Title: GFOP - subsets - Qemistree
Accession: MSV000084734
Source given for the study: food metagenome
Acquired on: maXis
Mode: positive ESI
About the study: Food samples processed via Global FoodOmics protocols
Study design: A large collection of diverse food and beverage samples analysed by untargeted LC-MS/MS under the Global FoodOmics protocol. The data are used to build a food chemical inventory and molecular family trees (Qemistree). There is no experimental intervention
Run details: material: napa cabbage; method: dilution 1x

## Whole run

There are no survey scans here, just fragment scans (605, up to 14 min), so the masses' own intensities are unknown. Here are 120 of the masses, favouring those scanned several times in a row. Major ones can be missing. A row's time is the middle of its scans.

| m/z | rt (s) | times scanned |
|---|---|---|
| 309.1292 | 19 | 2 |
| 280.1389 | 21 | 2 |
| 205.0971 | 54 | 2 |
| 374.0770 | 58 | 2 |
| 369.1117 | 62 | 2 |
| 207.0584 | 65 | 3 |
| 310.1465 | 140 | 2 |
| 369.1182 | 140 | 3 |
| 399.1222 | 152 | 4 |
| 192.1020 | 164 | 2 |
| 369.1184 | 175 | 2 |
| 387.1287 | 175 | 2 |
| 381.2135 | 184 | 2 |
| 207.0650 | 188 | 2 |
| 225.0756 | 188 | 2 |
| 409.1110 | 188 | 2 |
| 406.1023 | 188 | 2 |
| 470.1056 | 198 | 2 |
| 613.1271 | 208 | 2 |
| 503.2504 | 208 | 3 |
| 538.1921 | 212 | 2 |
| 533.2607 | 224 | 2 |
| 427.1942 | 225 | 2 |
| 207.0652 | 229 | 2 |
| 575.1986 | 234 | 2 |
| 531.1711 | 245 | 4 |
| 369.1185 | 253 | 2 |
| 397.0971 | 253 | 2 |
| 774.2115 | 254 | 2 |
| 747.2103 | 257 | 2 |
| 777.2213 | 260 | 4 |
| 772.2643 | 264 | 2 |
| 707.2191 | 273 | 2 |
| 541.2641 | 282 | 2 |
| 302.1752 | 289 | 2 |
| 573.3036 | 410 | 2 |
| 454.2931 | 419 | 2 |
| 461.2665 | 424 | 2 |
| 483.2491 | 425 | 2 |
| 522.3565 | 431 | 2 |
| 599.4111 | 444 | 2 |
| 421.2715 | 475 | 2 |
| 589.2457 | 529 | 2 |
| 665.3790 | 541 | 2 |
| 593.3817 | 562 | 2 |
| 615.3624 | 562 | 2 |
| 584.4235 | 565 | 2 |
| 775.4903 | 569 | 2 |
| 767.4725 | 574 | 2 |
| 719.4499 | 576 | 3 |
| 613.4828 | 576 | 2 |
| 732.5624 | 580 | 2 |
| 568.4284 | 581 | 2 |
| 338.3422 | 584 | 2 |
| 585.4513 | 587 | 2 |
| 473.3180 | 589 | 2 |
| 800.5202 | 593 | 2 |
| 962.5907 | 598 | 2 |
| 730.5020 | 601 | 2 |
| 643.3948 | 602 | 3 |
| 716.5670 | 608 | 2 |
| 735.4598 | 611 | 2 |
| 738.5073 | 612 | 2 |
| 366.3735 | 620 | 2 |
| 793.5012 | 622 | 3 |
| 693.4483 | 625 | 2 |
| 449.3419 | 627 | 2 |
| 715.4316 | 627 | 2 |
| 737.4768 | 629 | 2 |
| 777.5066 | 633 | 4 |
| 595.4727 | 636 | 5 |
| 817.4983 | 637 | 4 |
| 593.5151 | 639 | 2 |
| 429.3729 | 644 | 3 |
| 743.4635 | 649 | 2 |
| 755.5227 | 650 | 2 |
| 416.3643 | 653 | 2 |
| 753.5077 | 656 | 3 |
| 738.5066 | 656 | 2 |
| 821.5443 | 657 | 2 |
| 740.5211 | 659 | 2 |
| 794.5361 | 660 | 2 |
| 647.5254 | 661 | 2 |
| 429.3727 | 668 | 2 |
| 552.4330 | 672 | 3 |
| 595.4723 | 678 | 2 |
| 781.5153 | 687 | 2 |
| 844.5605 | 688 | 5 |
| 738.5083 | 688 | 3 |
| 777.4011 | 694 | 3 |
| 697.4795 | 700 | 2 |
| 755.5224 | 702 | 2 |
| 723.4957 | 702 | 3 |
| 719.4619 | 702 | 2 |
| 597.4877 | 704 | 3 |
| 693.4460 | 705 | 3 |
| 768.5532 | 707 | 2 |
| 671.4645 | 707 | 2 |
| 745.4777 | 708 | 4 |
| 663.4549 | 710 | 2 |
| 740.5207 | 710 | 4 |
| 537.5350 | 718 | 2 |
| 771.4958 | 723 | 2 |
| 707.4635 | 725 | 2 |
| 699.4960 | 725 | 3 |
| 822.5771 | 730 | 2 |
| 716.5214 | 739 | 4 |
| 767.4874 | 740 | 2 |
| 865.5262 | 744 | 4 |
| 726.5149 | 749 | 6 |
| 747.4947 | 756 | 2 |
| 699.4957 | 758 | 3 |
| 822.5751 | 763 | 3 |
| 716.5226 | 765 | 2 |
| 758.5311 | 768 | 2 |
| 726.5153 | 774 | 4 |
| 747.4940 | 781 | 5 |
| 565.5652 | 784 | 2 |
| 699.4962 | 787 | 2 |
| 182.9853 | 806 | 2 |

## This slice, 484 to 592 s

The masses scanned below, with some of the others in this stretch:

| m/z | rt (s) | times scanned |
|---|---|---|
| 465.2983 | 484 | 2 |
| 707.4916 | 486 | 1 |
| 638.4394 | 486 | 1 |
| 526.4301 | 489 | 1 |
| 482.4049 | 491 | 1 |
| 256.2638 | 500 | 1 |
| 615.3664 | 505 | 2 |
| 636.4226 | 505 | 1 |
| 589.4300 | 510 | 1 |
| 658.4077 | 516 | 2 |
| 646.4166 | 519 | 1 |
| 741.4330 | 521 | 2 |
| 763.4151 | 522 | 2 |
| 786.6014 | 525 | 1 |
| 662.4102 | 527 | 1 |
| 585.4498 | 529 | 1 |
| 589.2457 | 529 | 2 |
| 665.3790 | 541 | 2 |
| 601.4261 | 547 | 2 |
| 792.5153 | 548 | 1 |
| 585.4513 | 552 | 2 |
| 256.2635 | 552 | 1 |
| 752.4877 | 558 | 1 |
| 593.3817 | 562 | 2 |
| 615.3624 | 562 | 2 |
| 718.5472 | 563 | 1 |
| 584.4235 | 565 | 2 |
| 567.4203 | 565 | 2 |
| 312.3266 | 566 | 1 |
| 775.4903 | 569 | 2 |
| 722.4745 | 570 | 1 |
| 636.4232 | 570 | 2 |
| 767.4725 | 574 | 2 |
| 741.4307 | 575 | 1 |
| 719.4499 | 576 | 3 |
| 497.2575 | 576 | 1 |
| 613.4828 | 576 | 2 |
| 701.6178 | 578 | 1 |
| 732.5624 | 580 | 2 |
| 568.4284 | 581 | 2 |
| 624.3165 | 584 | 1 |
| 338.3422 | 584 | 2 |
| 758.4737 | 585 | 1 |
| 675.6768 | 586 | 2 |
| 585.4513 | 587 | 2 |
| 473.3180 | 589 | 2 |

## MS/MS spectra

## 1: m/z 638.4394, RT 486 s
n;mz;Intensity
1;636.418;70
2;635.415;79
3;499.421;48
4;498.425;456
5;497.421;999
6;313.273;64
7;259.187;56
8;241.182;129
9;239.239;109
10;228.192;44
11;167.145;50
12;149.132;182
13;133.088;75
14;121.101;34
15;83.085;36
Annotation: A weak lead: PE 27:0;O, C32H64NO9P, [M+H]+.
Peaks: 149.132: C11H17+; 241.182: C17H23N+•; 313.273: C19H37O3+; 497.421: C30H57O5+ loss of C2H8NO4P

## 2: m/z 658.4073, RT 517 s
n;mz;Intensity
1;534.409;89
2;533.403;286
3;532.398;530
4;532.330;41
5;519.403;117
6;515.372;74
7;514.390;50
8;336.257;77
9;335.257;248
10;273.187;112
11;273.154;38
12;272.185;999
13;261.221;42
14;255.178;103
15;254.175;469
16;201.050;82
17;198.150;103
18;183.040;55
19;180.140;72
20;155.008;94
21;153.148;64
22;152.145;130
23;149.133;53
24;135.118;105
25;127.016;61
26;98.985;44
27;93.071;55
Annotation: A weak lead: PE 27:1;O, C32H62NO9P, [M+Na]+. Another ion of the same compound would help confirm this.
Peaks: 149.133: C11H17+; 198.150: C11H20NO2+; 254.175: C14H24NO3+; 261.221: C18H29O+; 272.185: C14H26NO4+; 335.257: C21H35O3+; 519.403: C30H56NaO5+ loss of C2H6NO4P; 532.398: C30H55NNaO5+ loss of C2H7O4P

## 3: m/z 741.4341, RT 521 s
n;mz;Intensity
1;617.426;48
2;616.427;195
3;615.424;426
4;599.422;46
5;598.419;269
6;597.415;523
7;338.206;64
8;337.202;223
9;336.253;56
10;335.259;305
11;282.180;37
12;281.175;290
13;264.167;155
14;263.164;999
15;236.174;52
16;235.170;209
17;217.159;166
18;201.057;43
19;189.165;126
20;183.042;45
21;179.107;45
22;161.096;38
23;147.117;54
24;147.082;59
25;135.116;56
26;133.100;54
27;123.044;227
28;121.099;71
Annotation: Fragments with one fitting formula: 147.117 C11H15+, 133.100 C10H13+, 123.044 C7H7O2+. No confident formula. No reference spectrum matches.

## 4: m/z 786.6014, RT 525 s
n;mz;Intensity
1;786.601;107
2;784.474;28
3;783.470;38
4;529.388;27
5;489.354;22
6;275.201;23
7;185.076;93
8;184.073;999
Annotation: [M+H]+ of PC 36:2, C44H84NO8P (rule-based lipid annotation).
Peaks: 184.073: C5H15NO4P+; 786.601: precursor

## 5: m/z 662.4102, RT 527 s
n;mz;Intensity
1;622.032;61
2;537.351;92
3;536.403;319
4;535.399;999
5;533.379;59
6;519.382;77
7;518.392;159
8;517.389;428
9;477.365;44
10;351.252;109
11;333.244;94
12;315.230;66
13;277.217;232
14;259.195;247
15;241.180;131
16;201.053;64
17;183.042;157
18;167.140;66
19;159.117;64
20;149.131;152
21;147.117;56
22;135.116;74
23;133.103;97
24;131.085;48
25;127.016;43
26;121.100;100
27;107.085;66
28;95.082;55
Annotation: Fragments with one fitting formula: 159.117 C12H15+, 147.117 C11H15+, 107.085 C8H11+. No confident formula. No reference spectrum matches.

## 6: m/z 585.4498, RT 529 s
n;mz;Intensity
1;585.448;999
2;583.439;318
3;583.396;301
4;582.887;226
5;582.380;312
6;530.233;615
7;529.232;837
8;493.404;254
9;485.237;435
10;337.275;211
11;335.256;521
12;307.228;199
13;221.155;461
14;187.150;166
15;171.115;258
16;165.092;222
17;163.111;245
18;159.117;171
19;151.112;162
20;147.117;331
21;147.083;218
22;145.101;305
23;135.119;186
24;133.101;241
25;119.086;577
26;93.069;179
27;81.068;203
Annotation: Fragments with one fitting formula: 159.117 C12H15+, 151.112 C10H15O+, 147.117 C11H15+, 145.101 C11H13+, 133.101 C10H13+, 119.086 C9H11+, 93.069 C7H9+. No confident formula. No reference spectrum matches.

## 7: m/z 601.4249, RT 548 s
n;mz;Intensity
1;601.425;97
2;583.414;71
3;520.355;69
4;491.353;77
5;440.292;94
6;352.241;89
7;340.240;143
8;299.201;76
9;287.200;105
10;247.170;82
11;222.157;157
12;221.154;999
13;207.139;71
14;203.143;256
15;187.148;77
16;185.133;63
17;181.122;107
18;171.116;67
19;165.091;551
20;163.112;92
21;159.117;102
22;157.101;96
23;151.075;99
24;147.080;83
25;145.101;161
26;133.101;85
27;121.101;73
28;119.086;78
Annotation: Ion formula C40H57O4+; adduct and structure open. Likely class: Prenol lipids.
Peaks: 119.086: C9H11+; 121.101: C9H13+; 133.101: C10H13+; 145.101: C11H13+; 147.080: C10H11O+; 151.075: C9H11O2+; 157.101: C12H13+; 159.117: C12H15+; 163.112: C11H15O+; 165.091: C10H13O2+; 171.116: C13H15+; 181.122: C11H17O2+; 185.133: C14H17+; 187.148: C14H19+; 203.143: C14H19O+; 221.154: C14H21O2+; 247.170: C16H23O2+; 287.200: C19H27O2+; 299.201: C20H27O2+; 340.240: C23H32O2+•; 491.353: C33H47O3+ loss of C7H10O; 583.414: C40H55O3+ loss of H2O; 601.425: precursor

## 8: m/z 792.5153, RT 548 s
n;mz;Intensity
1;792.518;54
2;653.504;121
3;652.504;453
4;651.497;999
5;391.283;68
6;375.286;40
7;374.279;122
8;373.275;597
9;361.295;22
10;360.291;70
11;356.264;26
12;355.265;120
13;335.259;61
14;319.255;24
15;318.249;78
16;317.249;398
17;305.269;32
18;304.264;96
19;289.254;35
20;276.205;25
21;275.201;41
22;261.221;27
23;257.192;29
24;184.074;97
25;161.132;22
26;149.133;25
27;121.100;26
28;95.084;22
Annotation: Losses from the precursor: C2H8NO4P to 651.497. No confident formula. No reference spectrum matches. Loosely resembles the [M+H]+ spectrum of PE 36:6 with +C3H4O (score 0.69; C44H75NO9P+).

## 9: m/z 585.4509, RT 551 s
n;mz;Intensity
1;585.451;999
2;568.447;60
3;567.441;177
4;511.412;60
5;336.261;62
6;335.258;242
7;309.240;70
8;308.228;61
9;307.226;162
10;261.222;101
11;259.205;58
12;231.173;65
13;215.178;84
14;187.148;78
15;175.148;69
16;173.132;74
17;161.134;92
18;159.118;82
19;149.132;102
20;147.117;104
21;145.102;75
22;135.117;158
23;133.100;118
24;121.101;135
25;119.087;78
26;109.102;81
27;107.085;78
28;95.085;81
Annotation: Ion formula probably C37H61O5+.
Peaks: 95.085: C7H11+; 107.085: C8H11+; 109.102: C8H13+; 121.101: C9H13+; 135.117: C10H15+; 145.102: C11H13+; 147.117: C11H15+; 149.132: C11H17+; 173.132: C13H17+; 175.148: C13H19+; 187.148: C14H19+; 231.173: C16H23O+; 259.205: C18H27O+; 261.222: C18H29O+; 307.226: C19H31O3+; 335.258: C21H35O3+; 511.412: C34H55O3+ loss of C3H6O2; 567.441: C37H59O4+ loss of H2O; 585.451: precursor

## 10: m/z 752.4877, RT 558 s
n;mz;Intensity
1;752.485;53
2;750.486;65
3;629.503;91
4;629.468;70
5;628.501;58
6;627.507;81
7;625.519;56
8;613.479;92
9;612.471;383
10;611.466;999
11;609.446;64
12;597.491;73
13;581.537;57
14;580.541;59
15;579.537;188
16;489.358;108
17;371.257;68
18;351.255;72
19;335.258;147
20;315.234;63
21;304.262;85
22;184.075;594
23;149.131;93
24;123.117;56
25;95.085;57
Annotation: Ion formula C41H71NO9P+; adduct and structure open. Likely class: Glycerophospholipids.
Peaks: 95.085: C7H11+; 123.117: C9H15+; 335.258: C21H35O3+; 489.358: C30H49O5+; 579.537: C40H69NO+•; 609.446: C32H66O8P+ loss of C9H5NO; 611.466: C39H63O5+ loss of C2H8NO4P; 629.468: C39H66O4P+ loss of C2H5NO5; 752.485: precursor

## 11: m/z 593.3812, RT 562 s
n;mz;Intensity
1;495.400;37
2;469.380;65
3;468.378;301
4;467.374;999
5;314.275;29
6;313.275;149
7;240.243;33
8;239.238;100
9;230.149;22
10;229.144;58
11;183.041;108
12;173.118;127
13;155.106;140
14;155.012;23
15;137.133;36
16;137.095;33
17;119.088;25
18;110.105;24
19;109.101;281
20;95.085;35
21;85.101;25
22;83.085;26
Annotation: Ion C30H58O9P+, likely [M+H]+ of C30H57O9P; structure open.
Ranked candidates for C30H57O9P [M+H]+: 20% CCCCCCCCCCCCCCCC(=O)OCC(COP(=O)(O)OCC)OC(=O)CCCCCCCC=O (in silico); 80% none of these
Peaks: 109.101: C8H13+; 155.106: C9H15O2+; 183.041: C5H12O5P+; 229.144: C12H21O4+; 239.238: C16H31O+; 313.275: C19H37O3+; 467.374: C28H51O5+ loss of C2H7O4P

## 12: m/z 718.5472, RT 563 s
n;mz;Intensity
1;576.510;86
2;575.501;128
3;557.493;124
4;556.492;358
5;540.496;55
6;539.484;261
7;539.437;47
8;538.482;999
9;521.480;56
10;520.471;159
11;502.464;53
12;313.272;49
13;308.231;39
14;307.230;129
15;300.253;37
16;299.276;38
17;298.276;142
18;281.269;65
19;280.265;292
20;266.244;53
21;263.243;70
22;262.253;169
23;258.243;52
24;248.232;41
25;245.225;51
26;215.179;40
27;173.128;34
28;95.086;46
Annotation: A weak lead: HexCer 33:1;O4, C39H75NO10, [M+H]+.
Peaks: 95.086: C7H11+; 215.179: C16H23+; 258.243: C15H32NO2+; 262.253: C18H32N+; 307.230: C22H29N+•; 520.471: C33H62NO3+ loss of C6H14O7; 538.482: C33H64NO4+ loss of C6H12O6; 540.496: C33H66NO4+ loss of C6H10O6; 556.492: C33H66NO5+ loss of C6H10O5; 575.501: C37H67O4+

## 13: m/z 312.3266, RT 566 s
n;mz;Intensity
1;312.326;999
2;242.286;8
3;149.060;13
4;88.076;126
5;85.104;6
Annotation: Ion C20H42NO+, likely [M+H]+ of C20H41NO; structure open.
Ranked candidates for C20H41NO [M+H]+: 7% N-hexadecylbutanamide, CCCCCCCCCCCCCCCCNC(=O)CCC; 4% N-hexadecyl-2-methylpropanamide, CCCCCCCCCCCCCCCCNC(=O)C(C)C; 89% none of these
Peaks: 88.076: C4H10NO+; 312.326: precursor

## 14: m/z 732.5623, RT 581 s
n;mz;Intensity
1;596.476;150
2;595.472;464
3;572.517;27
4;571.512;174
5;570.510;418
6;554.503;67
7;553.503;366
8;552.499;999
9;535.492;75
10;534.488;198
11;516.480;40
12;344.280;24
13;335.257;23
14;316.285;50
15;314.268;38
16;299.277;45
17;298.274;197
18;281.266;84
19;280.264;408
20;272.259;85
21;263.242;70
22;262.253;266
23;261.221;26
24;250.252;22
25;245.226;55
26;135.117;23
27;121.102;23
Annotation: Ion C40H78NO10+, likely [M+H]+ of C40H77NO10; structure open.
Peaks: 245.226: C18H29+; 262.253: C18H32N+; 272.259: C16H34NO2+; 280.264: C18H34NO+; 298.274: C18H36NO2+; 316.285: C18H38NO3+; 534.488: C34H64NO3+ loss of C6H14O7; 552.499: C34H66NO4+ loss of C6H12O6; 570.510: C34H68NO5+ loss of C6H10O5

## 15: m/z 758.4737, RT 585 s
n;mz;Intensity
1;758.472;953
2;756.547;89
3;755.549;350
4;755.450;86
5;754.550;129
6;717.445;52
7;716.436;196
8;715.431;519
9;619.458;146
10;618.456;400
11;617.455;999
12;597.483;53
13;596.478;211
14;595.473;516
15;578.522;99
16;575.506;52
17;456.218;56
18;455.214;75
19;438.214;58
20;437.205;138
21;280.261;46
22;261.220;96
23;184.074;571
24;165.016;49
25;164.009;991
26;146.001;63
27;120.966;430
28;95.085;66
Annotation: Ion formula C41H70NNaO8P+; adduct and structure open.
Peaks: 95.085: C7H11+; 146.001: C4H5NO3P+; 164.009: C2H8NNaO4P+; 165.016: C6H6NaO4+; 261.220: C18H29O+; 280.261: C16H35NNaO+; 437.205: C21H35NaO6P+; 595.473: C39H63O4+ loss of C2H7NNaO4P; 715.431: C39H65NaO8P+ loss of C2H5N; 717.445: C39H67NaO8P+ loss of C2H3N; 758.472: precursor

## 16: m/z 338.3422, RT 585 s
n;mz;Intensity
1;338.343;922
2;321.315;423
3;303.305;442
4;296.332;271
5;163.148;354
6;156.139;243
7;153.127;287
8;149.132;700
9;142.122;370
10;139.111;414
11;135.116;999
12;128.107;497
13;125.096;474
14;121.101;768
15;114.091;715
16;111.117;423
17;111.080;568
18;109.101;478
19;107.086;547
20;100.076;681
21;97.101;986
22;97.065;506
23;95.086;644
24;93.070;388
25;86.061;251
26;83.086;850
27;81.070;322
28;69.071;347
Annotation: Ion formula C22H44NO+; adduct and structure open.
Peaks: 69.071: C5H9+; 81.070: C6H9+; 83.086: C6H11+; 86.061: C4H8NO+; 93.070: C7H9+; 95.086: C7H11+; 97.065: C6H9O+; 97.101: C7H13+; 100.076: C5H10NO+; 107.086: C8H11+; 109.101: C8H13+; 111.080: C7H11O+; 111.117: C8H15+; 114.091: C6H12NO+; 121.101: C9H13+; 125.096: C8H13O+; 128.107: C7H14NO+; 135.116: C10H15+; 139.111: C9H15O+ loss of C13H29N; 142.122: C8H16NO+ loss of C14H28; 149.132: C11H17+; 153.127: C10H17O+ loss of C12H27N; 156.139: C9H18NO+ loss of C13H26; 163.148: C12H19+; 296.332: C20H42N+ loss of C2H2O; 303.305: C22H39+ loss of H2O + NH3; 321.315: C22H41O+ loss of NH3; 338.343: precursor

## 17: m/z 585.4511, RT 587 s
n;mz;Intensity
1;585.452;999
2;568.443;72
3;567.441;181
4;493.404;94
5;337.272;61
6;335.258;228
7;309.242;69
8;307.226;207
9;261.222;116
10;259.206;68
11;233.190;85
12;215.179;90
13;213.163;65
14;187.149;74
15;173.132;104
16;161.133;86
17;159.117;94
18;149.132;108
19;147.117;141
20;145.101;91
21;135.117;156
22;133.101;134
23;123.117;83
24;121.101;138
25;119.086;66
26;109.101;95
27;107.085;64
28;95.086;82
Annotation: Ion formula C37H61O5+; adduct and structure open.
Peaks: 95.086: C7H11+; 107.085: C8H11+; 109.101: C8H13+; 119.086: C9H11+; 121.101: C9H13+; 123.117: C9H15+; 133.101: C10H13+; 135.117: C10H15+; 145.101: C11H13+; 147.117: C11H15+; 149.132: C11H17+; 159.117: C12H15+; 161.133: C12H17+; 173.132: C13H17+; 187.149: C14H19+; 213.163: C16H21+; 215.179: C16H23+; 233.190: C16H25O+; 259.206: C18H27O+; 261.222: C18H29O+; 307.226: C19H31O3+; 309.242: C19H33O3+; 335.258: C21H35O3+; 337.272: C21H37O3+; 493.404: C34H53O2+ loss of C3H8O3; 567.441: C37H59O4+ loss of H2O; 585.452: precursor

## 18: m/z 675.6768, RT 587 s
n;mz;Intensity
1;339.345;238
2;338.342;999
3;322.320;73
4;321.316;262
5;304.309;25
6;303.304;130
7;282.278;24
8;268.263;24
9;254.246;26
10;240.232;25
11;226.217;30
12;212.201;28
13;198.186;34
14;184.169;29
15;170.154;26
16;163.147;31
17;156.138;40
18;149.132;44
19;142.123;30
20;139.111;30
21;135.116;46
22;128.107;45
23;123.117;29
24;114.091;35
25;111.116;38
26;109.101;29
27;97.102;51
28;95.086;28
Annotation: Ion formula C44H87N2O2+; adduct and structure open.
Peaks: 97.102: C7H13+; 128.107: C7H14NO+; 135.116: C10H15+; 149.132: C11H17+; 156.138: C9H18NO+; 303.304: C22H39+; 321.316: C22H41O+; 338.342: C22H44NO+

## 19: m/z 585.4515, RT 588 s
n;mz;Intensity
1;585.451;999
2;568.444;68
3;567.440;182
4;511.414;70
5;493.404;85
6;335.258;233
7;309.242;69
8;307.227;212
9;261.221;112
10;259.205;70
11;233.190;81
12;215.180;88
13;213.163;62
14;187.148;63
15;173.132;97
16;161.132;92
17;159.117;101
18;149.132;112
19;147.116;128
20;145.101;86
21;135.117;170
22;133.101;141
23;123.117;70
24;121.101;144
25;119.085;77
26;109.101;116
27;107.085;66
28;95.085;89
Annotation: Ion formula C37H61O5+; adduct and structure open.
Peaks: 95.085: C7H11+; 107.085: C8H11+; 109.101: C8H13+; 119.085: C9H11+; 121.101: C9H13+; 123.117: C9H15+; 133.101: C10H13+; 135.117: C10H15+; 145.101: C11H13+; 147.116: C11H15+; 149.132: C11H17+; 159.117: C12H15+; 161.132: C12H17+; 173.132: C13H17+; 187.148: C14H19+; 213.163: C16H21+; 215.180: C16H23+; 233.190: C16H25O+; 259.205: C18H27O+; 261.221: C18H29O+; 307.227: C19H31O3+; 309.242: C19H33O3+; 335.258: C21H35O3+; 493.404: C34H53O2+ loss of C3H8O3; 511.414: C34H55O3+ loss of C3H6O2; 567.440: C37H59O4+ loss of H2O; 585.451: precursor

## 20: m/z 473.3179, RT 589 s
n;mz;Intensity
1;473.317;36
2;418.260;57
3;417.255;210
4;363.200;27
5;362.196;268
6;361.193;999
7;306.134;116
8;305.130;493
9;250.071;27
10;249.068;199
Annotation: Ion C29H46O3P+, likely [M+H]+ of C29H45O3P; structure open.
Ranked candidates for C29H45O3P [M+H]+: 25% CC(C)(C)c1ccc(OP(C)(=O)Oc2ccc(C(C)(C)C)cc2C(C)(C)C)c(C(C)(C)C)c1; 14% bis(2,4-ditert-butylphenyl) methyl phosphite, COP(Oc1ccc(C(C)(C)C)cc1C(C)(C)C)Oc1ccc(C(C)(C)C)cc1C(C)(C)C; 11% Cc1cc(C(C)(C)C)c(OP(O)Oc2ccc(C(C)(C)C)cc2C(C)(C)C)c(C(C)(C)C)c1; 50% none of these
Peaks: 249.068: C13H14O3P+; 305.130: C17H22O3P+ loss of C12H24; 361.193: C21H30O3P+ loss of C8H16; 417.255: C25H38O3P+ loss of C4H8; 473.317: precursor

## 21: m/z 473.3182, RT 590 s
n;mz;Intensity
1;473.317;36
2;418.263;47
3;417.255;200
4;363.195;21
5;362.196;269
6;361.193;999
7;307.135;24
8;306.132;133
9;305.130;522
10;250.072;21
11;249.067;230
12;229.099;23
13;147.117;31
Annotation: Ion C29H46O3P+, likely [M+H]+ of C29H45O3P; structure open. Likely class: Benzene and substituted derivatives.
Ranked candidates for C29H45O3P [M+H]+: 25% CC(C)(C)c1ccc(OP(C)(=O)Oc2ccc(C(C)(C)C)cc2C(C)(C)C)c(C(C)(C)C)c1; 14% bis(2,4-ditert-butylphenyl) methyl phosphite, COP(Oc1ccc(C(C)(C)C)cc1C(C)(C)C)Oc1ccc(C(C)(C)C)cc1C(C)(C)C; 11% Cc1cc(C(C)(C)C)c(OP(O)Oc2ccc(C(C)(C)C)cc2C(C)(C)C)c(C(C)(C)C)c1; 50% none of these
Peaks: 249.067: C13H14O3P+; 305.130: C17H22O3P+ loss of C12H24; 361.193: C21H30O3P+ loss of C8H16; 417.255: C25H38O3P+ loss of C4H8; 473.317: precursor

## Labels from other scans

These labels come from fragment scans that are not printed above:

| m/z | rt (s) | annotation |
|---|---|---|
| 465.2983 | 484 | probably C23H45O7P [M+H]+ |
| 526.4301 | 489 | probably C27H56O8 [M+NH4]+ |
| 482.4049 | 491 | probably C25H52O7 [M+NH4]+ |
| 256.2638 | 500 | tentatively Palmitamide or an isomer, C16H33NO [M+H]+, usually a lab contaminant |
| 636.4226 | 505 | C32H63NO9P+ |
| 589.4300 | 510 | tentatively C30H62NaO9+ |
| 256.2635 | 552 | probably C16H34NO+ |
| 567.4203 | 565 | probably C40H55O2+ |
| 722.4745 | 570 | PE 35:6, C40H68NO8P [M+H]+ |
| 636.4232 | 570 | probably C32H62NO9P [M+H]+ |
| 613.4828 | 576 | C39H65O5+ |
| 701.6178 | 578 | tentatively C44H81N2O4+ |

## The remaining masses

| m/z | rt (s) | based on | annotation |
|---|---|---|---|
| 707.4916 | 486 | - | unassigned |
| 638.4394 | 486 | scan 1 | tentatively PE 27:0;O, C32H64NO9P [M+H]+ |
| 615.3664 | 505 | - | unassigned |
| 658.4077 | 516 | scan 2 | tentatively PE 27:1;O, C32H62NO9P [M+Na]+ |
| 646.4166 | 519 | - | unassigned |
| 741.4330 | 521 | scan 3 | unassigned |
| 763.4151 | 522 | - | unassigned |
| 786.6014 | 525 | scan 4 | PC 36:2, C44H84NO8P [M+H]+ |
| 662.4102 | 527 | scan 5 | unassigned |
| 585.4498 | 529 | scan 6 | unassigned |
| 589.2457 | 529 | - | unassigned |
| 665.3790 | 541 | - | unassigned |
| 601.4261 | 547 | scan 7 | C40H57O4+ |
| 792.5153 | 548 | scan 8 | unassigned |
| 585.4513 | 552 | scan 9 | tentatively C37H61O5+ |
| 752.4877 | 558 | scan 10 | C41H71NO9P+ |
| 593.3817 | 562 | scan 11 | probably C30H57O9P [M+H]+ |
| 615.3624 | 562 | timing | probably [M+Na]+ of the molecule that gives 593.3817 (C30H57O9P) |
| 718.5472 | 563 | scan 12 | tentatively HexCer 33:1;O4, C39H75NO10 [M+H]+ |
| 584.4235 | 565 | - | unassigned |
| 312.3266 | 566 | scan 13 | probably C20H41NO [M+H]+ |
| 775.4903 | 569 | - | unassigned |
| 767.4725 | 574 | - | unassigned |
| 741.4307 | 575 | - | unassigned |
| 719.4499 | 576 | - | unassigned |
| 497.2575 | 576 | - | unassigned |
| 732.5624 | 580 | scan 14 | probably C40H77NO10 [M+H]+ |
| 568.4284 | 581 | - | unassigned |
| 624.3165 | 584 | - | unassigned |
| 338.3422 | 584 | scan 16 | C22H44NO+ |
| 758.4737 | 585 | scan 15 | C41H70NNaO8P+ |
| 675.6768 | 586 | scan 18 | C44H87N2O2+ |
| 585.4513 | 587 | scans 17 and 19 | C37H61O5+ |
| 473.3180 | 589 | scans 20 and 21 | probably C29H45O3P [M+H]+ |

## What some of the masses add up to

- At 562 s, 2 masses probably come from one molecule, C30H57O9P: 593.3817 [M+H]+ and 615.3624 [M+Na]+.